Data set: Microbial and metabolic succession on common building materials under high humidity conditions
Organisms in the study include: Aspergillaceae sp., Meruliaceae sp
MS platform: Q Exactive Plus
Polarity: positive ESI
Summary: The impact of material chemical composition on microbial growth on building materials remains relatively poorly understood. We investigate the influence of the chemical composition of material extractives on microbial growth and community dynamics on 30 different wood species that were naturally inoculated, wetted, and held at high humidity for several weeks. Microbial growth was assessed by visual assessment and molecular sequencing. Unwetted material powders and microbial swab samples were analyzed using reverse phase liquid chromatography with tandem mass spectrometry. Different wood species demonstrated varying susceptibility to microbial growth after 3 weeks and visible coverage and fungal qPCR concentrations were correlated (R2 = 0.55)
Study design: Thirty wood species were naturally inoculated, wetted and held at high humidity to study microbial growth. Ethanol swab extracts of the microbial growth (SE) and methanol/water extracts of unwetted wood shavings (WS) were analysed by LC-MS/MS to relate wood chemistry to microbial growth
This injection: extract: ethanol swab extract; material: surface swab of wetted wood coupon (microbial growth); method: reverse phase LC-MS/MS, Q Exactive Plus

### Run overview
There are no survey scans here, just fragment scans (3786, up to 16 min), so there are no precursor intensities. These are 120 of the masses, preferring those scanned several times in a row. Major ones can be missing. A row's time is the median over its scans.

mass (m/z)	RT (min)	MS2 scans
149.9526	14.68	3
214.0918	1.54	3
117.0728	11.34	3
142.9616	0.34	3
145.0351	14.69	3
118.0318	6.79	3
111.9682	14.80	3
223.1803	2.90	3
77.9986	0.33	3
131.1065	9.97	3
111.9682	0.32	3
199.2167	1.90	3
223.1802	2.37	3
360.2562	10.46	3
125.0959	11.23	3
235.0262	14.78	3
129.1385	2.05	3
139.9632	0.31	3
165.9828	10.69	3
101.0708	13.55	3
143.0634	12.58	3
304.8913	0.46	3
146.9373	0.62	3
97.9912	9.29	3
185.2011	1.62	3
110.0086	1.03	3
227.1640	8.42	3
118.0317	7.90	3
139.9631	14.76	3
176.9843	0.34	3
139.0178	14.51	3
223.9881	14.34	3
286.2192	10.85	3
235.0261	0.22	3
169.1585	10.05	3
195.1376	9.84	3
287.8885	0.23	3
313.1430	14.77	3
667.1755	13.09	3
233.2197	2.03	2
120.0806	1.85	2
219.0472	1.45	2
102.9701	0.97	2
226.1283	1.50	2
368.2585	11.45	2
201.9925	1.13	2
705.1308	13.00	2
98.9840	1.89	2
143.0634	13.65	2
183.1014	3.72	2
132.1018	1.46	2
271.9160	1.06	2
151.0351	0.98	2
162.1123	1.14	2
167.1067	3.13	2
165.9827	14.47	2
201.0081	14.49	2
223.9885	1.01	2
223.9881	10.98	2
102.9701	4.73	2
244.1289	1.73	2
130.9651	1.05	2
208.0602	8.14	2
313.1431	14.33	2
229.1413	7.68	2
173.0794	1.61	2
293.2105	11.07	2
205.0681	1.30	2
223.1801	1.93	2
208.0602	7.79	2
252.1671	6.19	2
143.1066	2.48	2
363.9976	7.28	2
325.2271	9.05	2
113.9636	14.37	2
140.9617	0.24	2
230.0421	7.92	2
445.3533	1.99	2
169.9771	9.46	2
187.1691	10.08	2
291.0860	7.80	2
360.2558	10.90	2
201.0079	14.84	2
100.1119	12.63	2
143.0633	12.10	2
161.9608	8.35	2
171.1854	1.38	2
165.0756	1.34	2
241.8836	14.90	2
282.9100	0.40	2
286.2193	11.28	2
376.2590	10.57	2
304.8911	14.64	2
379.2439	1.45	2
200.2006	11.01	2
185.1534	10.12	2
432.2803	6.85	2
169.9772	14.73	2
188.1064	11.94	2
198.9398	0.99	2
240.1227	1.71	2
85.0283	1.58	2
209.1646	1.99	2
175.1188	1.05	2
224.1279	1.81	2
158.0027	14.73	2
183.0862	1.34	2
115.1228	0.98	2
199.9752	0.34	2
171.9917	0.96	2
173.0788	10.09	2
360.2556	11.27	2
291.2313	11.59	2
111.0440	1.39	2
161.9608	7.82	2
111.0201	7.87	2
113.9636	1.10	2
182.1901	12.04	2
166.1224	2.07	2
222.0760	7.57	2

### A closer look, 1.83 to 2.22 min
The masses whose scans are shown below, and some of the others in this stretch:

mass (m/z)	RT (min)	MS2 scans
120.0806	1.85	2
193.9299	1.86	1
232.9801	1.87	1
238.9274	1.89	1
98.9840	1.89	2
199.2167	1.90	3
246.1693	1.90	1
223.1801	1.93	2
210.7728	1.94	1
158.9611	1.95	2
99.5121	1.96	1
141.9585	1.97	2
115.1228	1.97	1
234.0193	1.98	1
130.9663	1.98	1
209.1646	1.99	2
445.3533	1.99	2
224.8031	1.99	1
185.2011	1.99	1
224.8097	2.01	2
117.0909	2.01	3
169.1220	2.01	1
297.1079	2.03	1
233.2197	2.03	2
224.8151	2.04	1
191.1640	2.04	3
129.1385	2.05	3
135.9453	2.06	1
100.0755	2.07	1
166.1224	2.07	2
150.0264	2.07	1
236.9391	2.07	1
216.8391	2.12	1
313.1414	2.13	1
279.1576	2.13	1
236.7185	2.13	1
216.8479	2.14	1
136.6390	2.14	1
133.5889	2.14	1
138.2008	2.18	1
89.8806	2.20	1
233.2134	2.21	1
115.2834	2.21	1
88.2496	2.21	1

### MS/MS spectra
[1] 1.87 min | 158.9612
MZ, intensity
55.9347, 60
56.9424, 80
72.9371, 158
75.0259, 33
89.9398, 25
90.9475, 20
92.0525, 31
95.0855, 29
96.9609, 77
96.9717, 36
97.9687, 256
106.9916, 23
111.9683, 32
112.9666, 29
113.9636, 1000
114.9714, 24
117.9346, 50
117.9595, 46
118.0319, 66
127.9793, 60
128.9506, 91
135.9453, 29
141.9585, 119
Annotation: Likely inorganic or metal-containing ion.

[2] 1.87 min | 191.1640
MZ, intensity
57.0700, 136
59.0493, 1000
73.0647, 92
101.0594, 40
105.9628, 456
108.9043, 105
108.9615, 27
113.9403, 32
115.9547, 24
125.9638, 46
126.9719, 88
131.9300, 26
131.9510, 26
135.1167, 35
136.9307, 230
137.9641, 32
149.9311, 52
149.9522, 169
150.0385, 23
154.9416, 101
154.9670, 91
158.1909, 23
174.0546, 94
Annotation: C10H23O3+; most likely C10H22O3 as [M+H]+. No structure assigned. Likely class: Organooxygen compounds.
Fragment ions:
- 101.0594: C5H9O2+
- 73.0647: C4H9O+
- 59.0493: C3H7O+
- 57.0700: C4H9+
Chance of each structure for C10H22O3 [M+H]+:
- 1-(1-butoxypropan-2-yloxy)propan-2-ol, CCCCOCC(C)OCC(C)O 0.18
- 2-(2-butoxypropoxy)propan-1-ol, CCCCOC(C)COC(C)CO 0.05
- none of these 0.77

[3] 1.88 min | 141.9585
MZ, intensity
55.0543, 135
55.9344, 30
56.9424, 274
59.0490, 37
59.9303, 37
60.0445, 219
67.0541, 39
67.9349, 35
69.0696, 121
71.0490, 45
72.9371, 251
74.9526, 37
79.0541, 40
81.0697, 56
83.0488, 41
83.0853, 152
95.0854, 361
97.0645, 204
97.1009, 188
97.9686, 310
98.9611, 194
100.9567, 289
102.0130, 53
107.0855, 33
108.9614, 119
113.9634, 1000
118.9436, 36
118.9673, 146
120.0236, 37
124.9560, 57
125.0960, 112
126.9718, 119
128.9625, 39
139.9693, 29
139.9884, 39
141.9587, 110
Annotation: Probably not a sample metabolite as such: iron adduct ion, FeC3H4NO2+.

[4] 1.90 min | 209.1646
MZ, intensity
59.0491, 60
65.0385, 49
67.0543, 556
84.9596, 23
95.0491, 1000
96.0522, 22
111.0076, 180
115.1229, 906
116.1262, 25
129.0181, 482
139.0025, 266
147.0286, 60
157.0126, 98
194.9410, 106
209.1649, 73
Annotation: C12H21N2O+; most likely C12H20N2O as [M+H]+. No structure assigned.
Fragment ions:
- 209.1649: C12H21N2O+ (precursor)
- 115.1229: C6H15N2+
- 95.0491: C6H7O+
- 67.0543: C5H7+
- 65.0385: C5H5+
- 59.0491: C3H7O+
Chance of each structure for C12H20N2O [M+H]+:
- 1-(2,6-dimethylpiperazin-1-yl)hexa-2,4-dien-1-one, CC=CC=CC(=O)N1C(C)CNCC1C 0.14
- 1-[(2R,5S)-2,5-dimethylpiperazin-1-yl]hexa-2,4-dien-1-one, CC=CC=CC(=O)N1CC(C)NCC1C 0.11
- 1-(3,5-dimethylpiperazin-1-yl)hexa-2,4-dien-1-one, CC=CC=CC(=O)N1CC(C)NC(C)C1 0.04
- none of these 0.71

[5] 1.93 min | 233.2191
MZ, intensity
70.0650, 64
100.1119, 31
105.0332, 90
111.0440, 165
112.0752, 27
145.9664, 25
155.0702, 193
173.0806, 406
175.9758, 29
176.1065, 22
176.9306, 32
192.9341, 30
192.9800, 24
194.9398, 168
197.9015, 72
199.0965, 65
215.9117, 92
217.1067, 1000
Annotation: No formula scored well. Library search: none.

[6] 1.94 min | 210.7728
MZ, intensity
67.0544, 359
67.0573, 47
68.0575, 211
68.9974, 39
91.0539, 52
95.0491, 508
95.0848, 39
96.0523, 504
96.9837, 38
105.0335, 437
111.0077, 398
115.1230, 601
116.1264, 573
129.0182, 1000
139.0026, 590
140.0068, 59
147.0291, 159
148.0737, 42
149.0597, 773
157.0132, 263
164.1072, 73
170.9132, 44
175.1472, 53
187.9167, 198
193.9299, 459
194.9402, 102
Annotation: No formula scored well. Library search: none.

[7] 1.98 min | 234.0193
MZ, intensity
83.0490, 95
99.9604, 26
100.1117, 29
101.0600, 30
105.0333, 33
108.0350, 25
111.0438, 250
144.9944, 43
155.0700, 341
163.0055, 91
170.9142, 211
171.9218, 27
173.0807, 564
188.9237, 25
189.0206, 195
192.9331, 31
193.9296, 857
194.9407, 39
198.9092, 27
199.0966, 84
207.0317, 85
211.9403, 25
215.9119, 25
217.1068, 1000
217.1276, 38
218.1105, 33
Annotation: Fragments with one fitting formula: 83.0490 C5H7O+. No formula scored well. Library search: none.

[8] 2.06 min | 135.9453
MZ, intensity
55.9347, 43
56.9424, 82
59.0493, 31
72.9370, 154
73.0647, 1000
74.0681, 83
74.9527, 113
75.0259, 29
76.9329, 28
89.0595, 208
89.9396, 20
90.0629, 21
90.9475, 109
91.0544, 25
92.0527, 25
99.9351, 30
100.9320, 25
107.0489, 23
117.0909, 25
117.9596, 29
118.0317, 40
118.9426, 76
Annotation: No formula scored well. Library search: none.

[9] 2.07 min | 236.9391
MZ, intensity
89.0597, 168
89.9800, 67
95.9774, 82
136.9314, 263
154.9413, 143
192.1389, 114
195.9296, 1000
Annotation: Likely inorganic or metal-containing ion.

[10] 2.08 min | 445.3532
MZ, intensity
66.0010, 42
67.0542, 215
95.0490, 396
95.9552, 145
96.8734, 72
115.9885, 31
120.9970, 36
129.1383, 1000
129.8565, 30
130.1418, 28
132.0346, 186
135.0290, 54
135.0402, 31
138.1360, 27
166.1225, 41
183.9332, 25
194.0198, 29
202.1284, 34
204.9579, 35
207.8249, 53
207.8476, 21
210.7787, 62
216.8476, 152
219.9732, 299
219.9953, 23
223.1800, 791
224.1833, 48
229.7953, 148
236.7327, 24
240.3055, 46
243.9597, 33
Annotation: The ion at 223.1800 would be the monomer if this is a proton-bound dimer. Fragments with one fitting formula: 129.1383 C7H17N2+, 95.0490 C6H7O+, 67.0542 C5H7+. Ranked ion formulas (unconfirmed): C26H45N4O2+ 0.15. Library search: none.

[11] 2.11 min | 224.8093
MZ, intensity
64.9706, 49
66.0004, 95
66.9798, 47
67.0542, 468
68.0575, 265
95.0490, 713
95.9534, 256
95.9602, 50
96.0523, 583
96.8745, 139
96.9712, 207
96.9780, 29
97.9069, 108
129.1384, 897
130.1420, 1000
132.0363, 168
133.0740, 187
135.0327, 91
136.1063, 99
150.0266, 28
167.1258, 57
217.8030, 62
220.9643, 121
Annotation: No formula scored well. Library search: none.

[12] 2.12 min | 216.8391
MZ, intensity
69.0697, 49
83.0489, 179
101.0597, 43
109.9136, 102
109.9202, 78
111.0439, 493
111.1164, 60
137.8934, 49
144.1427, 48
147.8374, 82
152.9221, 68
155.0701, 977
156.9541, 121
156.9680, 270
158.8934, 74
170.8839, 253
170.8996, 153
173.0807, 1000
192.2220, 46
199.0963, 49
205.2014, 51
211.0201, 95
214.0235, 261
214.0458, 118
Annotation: No formula scored well. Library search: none.

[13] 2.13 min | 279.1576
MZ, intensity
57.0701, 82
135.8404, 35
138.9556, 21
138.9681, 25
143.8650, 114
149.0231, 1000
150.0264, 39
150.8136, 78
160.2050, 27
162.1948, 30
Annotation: C16H23O4+; most likely C16H22O4 as [M+H]+. No structure assigned. Likely class: Benzene and substituted derivatives. This scan alone may not settle the call.
Fragment ions:
- 149.0231: C8H5O3+
- 57.0701: C4H9+

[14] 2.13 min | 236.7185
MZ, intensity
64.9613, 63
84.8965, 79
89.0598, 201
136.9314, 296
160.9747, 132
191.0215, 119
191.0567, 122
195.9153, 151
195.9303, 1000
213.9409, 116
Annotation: Likely inorganic or metal-containing ion.

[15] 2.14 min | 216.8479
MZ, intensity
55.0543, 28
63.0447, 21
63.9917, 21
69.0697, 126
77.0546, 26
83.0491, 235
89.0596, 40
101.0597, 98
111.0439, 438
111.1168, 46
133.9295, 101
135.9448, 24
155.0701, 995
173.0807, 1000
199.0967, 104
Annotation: No formula scored well. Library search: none.

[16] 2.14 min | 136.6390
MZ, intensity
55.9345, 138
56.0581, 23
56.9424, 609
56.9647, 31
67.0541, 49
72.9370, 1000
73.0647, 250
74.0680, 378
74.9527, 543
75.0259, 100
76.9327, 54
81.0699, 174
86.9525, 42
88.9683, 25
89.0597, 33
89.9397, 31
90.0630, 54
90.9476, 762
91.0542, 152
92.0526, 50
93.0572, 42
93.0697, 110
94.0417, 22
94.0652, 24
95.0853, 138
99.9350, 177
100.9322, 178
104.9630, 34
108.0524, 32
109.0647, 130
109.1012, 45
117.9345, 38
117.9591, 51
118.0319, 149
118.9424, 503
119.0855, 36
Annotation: No formula scored well. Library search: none.

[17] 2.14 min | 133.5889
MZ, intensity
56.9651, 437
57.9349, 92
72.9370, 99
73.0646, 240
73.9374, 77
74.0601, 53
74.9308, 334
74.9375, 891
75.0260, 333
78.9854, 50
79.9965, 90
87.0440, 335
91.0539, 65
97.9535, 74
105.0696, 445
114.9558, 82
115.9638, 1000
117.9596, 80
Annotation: No formula scored well. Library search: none.

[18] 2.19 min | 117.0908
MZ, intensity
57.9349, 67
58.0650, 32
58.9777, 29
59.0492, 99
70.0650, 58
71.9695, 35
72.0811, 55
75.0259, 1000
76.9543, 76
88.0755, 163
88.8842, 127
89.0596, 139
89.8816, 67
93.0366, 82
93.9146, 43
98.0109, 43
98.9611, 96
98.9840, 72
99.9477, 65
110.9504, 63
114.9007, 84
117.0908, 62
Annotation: C6H13O2+; most likely C6H12O2 as [M+H]+. No structure assigned. Some main peaks are unassigned, so the spectrum may be mixed.

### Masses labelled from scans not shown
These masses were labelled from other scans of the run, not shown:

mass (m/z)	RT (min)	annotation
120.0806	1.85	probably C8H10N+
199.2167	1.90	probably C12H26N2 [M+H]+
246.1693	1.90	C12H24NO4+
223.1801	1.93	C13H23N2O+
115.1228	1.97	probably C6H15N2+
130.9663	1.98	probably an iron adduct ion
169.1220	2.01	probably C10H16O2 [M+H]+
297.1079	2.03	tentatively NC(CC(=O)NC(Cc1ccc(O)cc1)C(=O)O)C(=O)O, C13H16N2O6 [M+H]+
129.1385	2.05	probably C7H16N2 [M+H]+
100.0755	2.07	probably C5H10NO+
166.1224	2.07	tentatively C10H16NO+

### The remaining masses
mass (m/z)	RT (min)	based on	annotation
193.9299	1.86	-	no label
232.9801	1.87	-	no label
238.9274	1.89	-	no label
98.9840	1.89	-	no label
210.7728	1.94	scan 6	no label
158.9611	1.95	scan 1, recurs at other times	probably an inorganic or metal-containing ion (perhaps background, or a peak's tail)
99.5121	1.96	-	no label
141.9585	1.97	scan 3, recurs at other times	probably an iron adduct ion (perhaps background, or a peak's tail)
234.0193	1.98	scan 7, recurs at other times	no label (perhaps background, or a peak's tail)
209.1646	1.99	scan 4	probably C12H20N2O [M+H]+
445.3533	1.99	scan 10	no label
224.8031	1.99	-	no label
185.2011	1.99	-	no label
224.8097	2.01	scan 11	no label
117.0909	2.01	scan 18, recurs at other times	probably C6H12O2 [M+H]+ (the spectrum may be mixed) (perhaps background, or a peak's tail)
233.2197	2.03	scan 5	no label
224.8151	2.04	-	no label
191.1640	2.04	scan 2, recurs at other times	probably C10H22O3 [M+H]+ (perhaps background, or a peak's tail)
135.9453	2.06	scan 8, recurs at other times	no label (perhaps background, or a peak's tail)
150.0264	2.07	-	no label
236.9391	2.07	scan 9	probably an inorganic or metal-containing ion
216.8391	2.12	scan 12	no label
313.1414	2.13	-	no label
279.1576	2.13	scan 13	probably C16H22O4 [M+H]+
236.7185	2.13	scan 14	probably an inorganic or metal-containing ion
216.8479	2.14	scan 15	no label
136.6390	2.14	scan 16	no label
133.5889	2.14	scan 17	no label
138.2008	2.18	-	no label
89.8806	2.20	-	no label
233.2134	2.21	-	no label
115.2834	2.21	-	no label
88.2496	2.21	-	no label